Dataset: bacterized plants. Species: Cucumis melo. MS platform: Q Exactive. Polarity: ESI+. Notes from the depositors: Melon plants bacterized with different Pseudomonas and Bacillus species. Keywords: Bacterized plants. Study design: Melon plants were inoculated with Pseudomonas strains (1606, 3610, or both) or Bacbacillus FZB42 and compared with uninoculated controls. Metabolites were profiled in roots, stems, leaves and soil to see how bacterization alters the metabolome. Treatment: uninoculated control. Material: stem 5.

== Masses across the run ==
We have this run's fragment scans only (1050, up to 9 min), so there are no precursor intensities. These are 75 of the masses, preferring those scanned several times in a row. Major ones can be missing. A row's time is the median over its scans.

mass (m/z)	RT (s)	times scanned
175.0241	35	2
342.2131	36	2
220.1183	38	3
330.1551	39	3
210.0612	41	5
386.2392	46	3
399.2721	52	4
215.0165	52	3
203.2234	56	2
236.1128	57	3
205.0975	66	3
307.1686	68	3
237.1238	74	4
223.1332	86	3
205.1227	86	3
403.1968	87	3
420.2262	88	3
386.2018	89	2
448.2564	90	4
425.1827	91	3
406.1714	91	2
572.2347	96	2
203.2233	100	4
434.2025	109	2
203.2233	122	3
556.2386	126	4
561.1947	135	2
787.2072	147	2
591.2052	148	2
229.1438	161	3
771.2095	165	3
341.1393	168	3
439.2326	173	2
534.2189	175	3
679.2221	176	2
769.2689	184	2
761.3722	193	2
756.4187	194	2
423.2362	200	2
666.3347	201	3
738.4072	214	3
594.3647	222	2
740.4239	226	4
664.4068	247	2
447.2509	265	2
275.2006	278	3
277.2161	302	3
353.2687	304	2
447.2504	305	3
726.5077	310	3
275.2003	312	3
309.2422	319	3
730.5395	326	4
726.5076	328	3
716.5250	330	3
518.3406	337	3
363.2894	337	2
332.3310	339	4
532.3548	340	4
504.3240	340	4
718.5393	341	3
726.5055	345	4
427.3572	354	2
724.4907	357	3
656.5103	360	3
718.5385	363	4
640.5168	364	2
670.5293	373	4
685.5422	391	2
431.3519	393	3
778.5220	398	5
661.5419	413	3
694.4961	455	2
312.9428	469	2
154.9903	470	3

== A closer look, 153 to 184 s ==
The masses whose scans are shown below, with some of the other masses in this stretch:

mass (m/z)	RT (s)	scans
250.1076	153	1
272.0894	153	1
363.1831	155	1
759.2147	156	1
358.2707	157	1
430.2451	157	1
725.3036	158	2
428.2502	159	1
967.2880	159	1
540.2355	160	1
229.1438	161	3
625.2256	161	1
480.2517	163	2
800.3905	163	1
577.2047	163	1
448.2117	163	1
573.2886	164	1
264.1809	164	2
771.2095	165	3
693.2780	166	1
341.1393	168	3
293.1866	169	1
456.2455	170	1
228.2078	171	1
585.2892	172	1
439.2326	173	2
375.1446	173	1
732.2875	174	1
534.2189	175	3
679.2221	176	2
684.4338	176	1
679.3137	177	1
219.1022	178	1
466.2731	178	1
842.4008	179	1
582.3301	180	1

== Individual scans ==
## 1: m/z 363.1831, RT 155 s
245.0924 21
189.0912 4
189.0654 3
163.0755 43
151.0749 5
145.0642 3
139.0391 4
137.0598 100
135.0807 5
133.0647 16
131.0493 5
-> Tentatively Secoisolariciresinol, COc1cc(CC(CO)C(CO)Cc2ccc(O)c(OC)c2)ccc1O (C20H26O6, [M+H]+). Estimated probability 0.61.
Annotated peaks:
131.0493 = C9H7O+
133.0647 = C9H9O+
135.0807 = C9H11O+
137.0598 = C8H9O2+
139.0391 = C7H7O3+
151.0749 = C9H11O2+
163.0755 = C10H11O2+
189.0912 = C12H13O2+ (loss of C8H14O4)
Possible structures for C20H26O6 [M+H]+ (probability):
Secoisolariciresinol, COc1cc(CC(CO)C(CO)Cc2ccc(O)c(OC)c2)ccc1O (61%)
Tetrahydrodehydrodiconiferyl alcohol, COc1cc(CC(CO)c2cc(CCCO)cc(OC)c2O)ccc1O (3%)
other (36%)

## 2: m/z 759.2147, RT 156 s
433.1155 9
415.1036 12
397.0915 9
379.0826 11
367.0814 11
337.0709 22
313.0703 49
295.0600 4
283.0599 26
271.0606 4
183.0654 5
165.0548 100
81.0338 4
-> Likely formula C36H38O18 ([M+H]+, ion C36H39O18+). Estimated probability 1.00. Likely class: Tannins.
Annotated peaks:
81.0338 = C5H5O+
165.0548 = C9H9O3+
183.0654 = C9H11O4+
283.0599 = C16H11O5+
295.0600 = C17H11O5+
313.0703 = C17H13O6+
337.0709 = C19H13O6+
367.0814 = C20H15O7+
379.0826 = C21H15O7+
397.0915 = C21H17O8+
415.1036 = C21H19O9+
433.1155 = C21H21O10+

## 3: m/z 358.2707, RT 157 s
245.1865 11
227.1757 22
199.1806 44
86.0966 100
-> Likely formula C18H35N3O4 ([M+H]+, ion C18H36N3O4+). Estimated probability 0.99.
Annotated peaks:
86.0966 = C5H12N+
199.1806 = C11H23N2O+ (loss of C7H13NO3)
227.1757 = C12H23N2O2+ (loss of C6H13NO2)
245.1865 = C12H25N2O3+ (loss of C6H11NO)
Possible structures for C18H35N3O4 [M+H]+ (probability):
Leu-leu-leu, CC(C)CC(N)C(=O)NC(CC(C)C)C(=O)NC(CC(C)C)C(=O)O (15%)
Ile-Ile-Ile, CCC(C)C(N)C(=O)NC(C(=O)NC(C(=O)O)C(C)CC)C(C)CC (4%)
other (81%)

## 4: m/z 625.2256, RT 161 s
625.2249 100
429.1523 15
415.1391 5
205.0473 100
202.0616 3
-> Best ion formula, uncertain: C31H38NaO12+. Estimated probability 0.67.
Annotated peaks:
205.0473 = C9H10NaO4+
415.1391 = C22H23O8+
625.2249 = C31H38NaO12+ precursor

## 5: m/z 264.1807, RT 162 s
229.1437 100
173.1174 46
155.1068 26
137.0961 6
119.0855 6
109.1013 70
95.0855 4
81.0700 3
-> A weak lead: MG 9:1;O, C12H22O5, [M+NH4]+. Estimated probability 0.57.
Annotated peaks:
109.1013 = C8H13+
119.0855 = C9H11+
137.0961 = C9H13O+
155.1068 = C9H15O2+
173.1174 = C9H17O3+ (loss of C3H9NO2)
229.1437 = C12H21O4+ (loss of H2O + NH3)

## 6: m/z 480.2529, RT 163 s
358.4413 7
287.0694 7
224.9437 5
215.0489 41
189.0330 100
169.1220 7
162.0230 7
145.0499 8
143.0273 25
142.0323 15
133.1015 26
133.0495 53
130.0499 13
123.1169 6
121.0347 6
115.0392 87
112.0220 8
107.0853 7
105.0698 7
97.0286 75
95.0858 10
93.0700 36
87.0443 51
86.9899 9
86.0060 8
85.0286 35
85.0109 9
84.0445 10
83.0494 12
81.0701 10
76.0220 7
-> Ranked ion formulas (unconfirmed): C24H38N3O5S+ 0.17. By mass alone: 133.1015 C10H13+, 130.0499 C5H8NO3+, 123.1169 C9H15+, 115.0392 C5H7O3+, 107.0853 C8H11+, 105.0698 C8H9+, 97.0286 C5H5O2+, 95.0858 C7H11+, 93.0700 C7H9+, 87.0443 C4H7O2+, 85.0286 C4H5O2+, 84.0445 C4H6NO+, 83.0494 C5H7O+, 81.0701 C6H9+.

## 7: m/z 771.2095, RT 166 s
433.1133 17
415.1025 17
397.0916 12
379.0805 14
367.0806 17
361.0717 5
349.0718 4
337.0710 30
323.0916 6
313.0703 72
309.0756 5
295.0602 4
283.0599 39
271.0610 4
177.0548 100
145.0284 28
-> Ion formula C37H39O18+; adduct and structure open. Estimated probability 1.00. Likely class: Flavonoids.
Annotated peaks:
145.0284 = C9H5O2+
177.0548 = C10H9O3+
271.0610 = C15H11O5+
283.0599 = C16H11O5+
295.0602 = C17H11O5+
309.0756 = C18H13O5+
313.0703 = C17H13O6+
323.0916 = C19H15O5+
337.0710 = C19H13O6+
349.0718 = C20H13O6+
361.0717 = C21H13O6+
367.0806 = C20H15O7+
379.0805 = C21H15O7+
397.0916 = C21H17O8+
415.1025 = C21H19O9+
433.1133 = C21H21O10+

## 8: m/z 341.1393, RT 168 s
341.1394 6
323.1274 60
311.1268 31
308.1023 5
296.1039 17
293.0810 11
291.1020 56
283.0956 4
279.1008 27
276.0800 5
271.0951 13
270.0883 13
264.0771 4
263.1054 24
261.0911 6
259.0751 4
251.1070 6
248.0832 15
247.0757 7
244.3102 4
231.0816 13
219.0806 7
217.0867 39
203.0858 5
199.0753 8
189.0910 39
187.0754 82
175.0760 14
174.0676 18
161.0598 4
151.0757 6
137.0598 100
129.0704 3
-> Ion formula C20H21O5+; adduct and structure open. Estimated probability 1.00.
Annotated peaks:
137.0598 = C8H9O2+
151.0757 = C9H11O2+ (loss of C11H10O3)
161.0598 = C10H9O2+ (loss of C10H12O3)
174.0676 = C11H10O2+•
175.0760 = C11H11O2+ (loss of C9H10O3)
187.0754 = C12H11O2+ (loss of C8H10O3)
189.0910 = C12H13O2+ (loss of C8H8O3)
199.0753 = C13H11O2+ (loss of C7H10O3)
203.0858 = C16H11+ (loss of C4H10O5)
217.0867 = C13H13O3+ (loss of C7H8O2)
219.0806 = C16H11O+ (loss of C4H10O4)
231.0816 = C17H11O+
247.0757 = C17H11O2+
248.0832 = C17H12O2+•
251.1070 = C17H15O2+ (loss of C3H6O3)
259.0751 = C18H11O2+
261.0911 = C18H13O2+
263.1054 = C18H15O2+ (loss of C2H6O3)
270.0883 = C16H14O4+•
271.0951 = C16H15O4+ (loss of C4H6O)
279.1008 = C18H15O3+ (loss of C2H6O2)
283.0956 = C17H15O4+ (loss of C3H6O)
291.1020 = C19H15O3+
293.0810 = C18H13O4+
296.1039 = C18H16O4+•
311.1268 = C19H19O4+ (loss of CH2O)
323.1274 = C20H19O4+ (loss of H2O)
341.1394 = C20H21O5+ precursor

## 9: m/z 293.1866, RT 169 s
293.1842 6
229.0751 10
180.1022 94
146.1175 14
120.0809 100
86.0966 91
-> Likely COC(=O)C(Cc1ccccc1)NC(=O)C(N)CC(C)C or a close isomer (C16H24N2O3, [M+H]+). Estimated probability 0.70. Likely class: Carboxylic acids and derivatives.
Annotated peaks:
86.0966 = C5H12N+
120.0809 = C8H10N+ (loss of C8H15NO3)
146.1175 = C7H16NO2+ (loss of C9H9NO)
180.1022 = C10H14NO2+ (loss of C6H11NO)
293.1842 = C16H25N2O3+ precursor

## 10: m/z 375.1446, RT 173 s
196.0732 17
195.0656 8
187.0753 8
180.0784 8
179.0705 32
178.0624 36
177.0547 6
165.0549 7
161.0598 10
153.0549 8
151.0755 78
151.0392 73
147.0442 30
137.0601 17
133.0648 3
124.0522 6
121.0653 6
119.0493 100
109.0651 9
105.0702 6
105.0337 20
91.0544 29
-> Likely formula C20H22O7 ([M+H]+, ion C20H23O7+). Estimated probability 0.88.
Annotated peaks:
91.0544 = C7H7+
105.0337 = C7H5O+
105.0702 = C8H9+
109.0651 = C7H9O+
119.0493 = C8H7O+
121.0653 = C8H9O+
137.0601 = C8H9O2+
147.0442 = C9H7O2+
151.0392 = C8H7O3+
151.0755 = C9H11O2+
153.0549 = C8H9O3+
161.0598 = C10H9O2+
165.0549 = C9H9O3+
177.0547 = C10H9O3+ (loss of C10H14O4)
178.0624 = C10H10O3+•
179.0705 = C10H11O3+ (loss of C10H12O4)
187.0753 = C12H11O2+ (loss of C8H12O5)
195.0656 = C10H11O4+ (loss of C10H12O3)
196.0732 = C10H12O4+•

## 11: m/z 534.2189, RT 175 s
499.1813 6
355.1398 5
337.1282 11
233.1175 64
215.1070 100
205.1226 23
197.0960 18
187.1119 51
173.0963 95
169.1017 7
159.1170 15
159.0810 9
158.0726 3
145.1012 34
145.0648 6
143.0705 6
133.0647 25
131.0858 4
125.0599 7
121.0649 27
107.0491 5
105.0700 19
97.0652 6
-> Likely formula C23H32O13 ([M+NH4]+, ion C23H36NO13+). Estimated probability 1.00.
Annotated peaks:
97.0652 = C6H9O+
105.0700 = C8H9+
107.0491 = C7H7O+
121.0649 = C8H9O+
125.0599 = C7H9O2+
131.0858 = C10H11+
133.0647 = C9H9O+
143.0705 = C7H11O3+
145.0648 = C10H9O+
145.1012 = C11H13+
159.0810 = C11H11O+
159.1170 = C12H15+
169.1017 = C13H13+
173.0963 = C12H13O+
187.1119 = C13H15O+
197.0960 = C14H13O+
205.1226 = C13H17O2+
215.1070 = C14H15O2+
233.1175 = C14H17O3+
337.1282 = C17H21O7+ (loss of C6H15NO6)
355.1398 = C17H23O8+ (loss of C6H13NO5)
499.1813 = C23H31O12+ (loss of H2O + NH3)

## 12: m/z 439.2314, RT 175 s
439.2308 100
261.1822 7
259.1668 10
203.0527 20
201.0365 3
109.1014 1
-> Likely formula C21H36O8 ([M+Na]+, ion C21H36NaO8+). Estimated probability 1.00. Likely class: Prenol lipids.
Annotated peaks:
201.0365 = C6H10NaO6+
203.0527 = C6H12NaO6+
259.1668 = C15H24NaO2+ (loss of C6H12O6)
261.1822 = C15H26NaO2+ (loss of C6H10O6)
439.2308 = C21H36NaO8+ precursor

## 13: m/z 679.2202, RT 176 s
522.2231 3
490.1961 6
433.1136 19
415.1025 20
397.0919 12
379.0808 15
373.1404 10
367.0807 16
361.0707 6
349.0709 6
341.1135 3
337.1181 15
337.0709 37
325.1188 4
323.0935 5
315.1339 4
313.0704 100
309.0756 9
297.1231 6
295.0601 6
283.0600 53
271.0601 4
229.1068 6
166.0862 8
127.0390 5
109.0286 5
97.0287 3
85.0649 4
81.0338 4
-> Ion formula C32H39O16+; adduct and structure open. Estimated probability 0.99.
Annotated peaks:
109.0286 = C6H5O2+
127.0390 = C6H7O3+
229.1068 = C11H17O5+
271.0601 = C15H11O5+
283.0600 = C16H11O5+
295.0601 = C17H11O5+
309.0756 = C18H13O5+
313.0704 = C17H13O6+
337.0709 = C19H13O6+
349.0709 = C20H13O6+
361.0707 = C21H13O6+
367.0807 = C20H15O7+
379.0808 = C21H15O7+
397.0919 = C21H17O8+
415.1025 = C21H19O9+
433.1136 = C21H21O10+

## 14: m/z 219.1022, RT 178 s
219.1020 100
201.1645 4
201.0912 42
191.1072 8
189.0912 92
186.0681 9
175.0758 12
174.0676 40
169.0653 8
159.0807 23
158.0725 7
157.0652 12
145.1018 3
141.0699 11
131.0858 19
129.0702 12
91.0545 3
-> Ion formula C13H15O3+; adduct and structure open. Estimated probability 1.00.
Annotated peaks:
129.0702 = C10H9+ (loss of C3H6O3)
131.0858 = C10H11+ (loss of C3H4O3)
141.0699 = C11H9+ (loss of C2H6O3)
157.0652 = C11H9O+ (loss of C2H6O2)
159.0807 = C11H11O+ (loss of C2H4O2)
169.0653 = C12H9O+
174.0676 = C11H10O2+•
175.0758 = C11H11O2+ (loss of C2H4O)
186.0681 = C12H10O2+•
189.0912 = C12H13O2+ (loss of CH2O)
191.1072 = C12H15O2+ (loss of CO)
201.0912 = C13H13O2+ (loss of H2O)
219.1020 = C13H15O3+ precursor

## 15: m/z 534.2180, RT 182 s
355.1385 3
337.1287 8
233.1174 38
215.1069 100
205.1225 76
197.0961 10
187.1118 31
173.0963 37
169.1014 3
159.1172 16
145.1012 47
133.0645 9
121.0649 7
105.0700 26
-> Likely formula C23H32O13 ([M+NH4]+, ion C23H36NO13+). Estimated probability 0.98.
Annotated peaks:
105.0700 = C8H9+
121.0649 = C8H9O+
133.0645 = C9H9O+
145.1012 = C11H13+
159.1172 = C12H15+
173.0963 = C12H13O+
187.1118 = C13H15O+
197.0961 = C14H13O+
205.1225 = C13H17O2+
215.1069 = C14H15O2+
233.1174 = C14H17O3+
337.1287 = C17H21O7+ (loss of C6H15NO6)

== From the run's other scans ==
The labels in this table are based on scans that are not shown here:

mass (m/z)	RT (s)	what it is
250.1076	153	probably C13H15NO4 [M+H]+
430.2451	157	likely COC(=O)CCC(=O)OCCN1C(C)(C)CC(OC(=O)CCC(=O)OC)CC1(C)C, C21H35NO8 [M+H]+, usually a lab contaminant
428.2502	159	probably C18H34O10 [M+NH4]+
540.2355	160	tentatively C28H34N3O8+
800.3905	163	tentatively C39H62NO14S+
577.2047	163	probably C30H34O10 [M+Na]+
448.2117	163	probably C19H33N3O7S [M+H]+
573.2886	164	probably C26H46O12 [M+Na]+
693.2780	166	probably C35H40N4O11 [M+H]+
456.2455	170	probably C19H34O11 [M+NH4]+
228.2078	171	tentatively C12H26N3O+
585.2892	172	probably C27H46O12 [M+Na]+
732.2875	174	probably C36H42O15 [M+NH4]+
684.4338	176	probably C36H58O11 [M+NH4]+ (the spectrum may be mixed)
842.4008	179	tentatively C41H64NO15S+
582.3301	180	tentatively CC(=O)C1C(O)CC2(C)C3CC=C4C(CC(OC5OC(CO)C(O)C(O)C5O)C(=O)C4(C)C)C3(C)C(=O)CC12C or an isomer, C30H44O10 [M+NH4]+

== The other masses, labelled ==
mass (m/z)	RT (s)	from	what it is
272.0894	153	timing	probably [M+Na]+ of the molecule that gives 250.1076 (C13H15NO4)
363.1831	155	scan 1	tentatively Secoisolariciresinol, C20H26O6 [M+H]+
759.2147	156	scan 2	probably C36H38O18 [M+H]+
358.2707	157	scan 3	probably C18H35N3O4 [M+H]+
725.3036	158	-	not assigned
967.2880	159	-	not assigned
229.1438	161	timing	probably [M+H-H2O]+ of the molecule that gives 264.1809 (tentatively MG 9:1;O)
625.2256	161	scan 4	tentatively C31H38NaO12+
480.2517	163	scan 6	not assigned
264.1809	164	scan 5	tentatively MG 9:1;O, C12H22O5 [M+NH4]+
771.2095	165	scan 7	C37H39O18+
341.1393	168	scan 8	C20H21O5+
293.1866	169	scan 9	likely COC(=O)C(Cc1ccccc1)NC(=O)C(N)CC(C)C or an isomer, C16H24N2O3 [M+H]+
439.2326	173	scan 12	probably C21H36O8 [M+Na]+
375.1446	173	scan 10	probably C20H22O7 [M+H]+
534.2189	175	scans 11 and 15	probably C23H32O13 [M+NH4]+
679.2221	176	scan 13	C32H39O16+
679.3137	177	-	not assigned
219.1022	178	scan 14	C13H15O3+
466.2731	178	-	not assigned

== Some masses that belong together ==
- At 153 s, 2 masses probably come from one molecule, C13H15NO4: 250.1076 [M+H]+ and 272.0894 [M+Na]+.
- At 164 s, 2 masses probably come from one molecule, tentatively MG 9:1;O (C12H22O5): 264.1809 [M+NH4]+ and 229.1438 [M+H-H2O]+.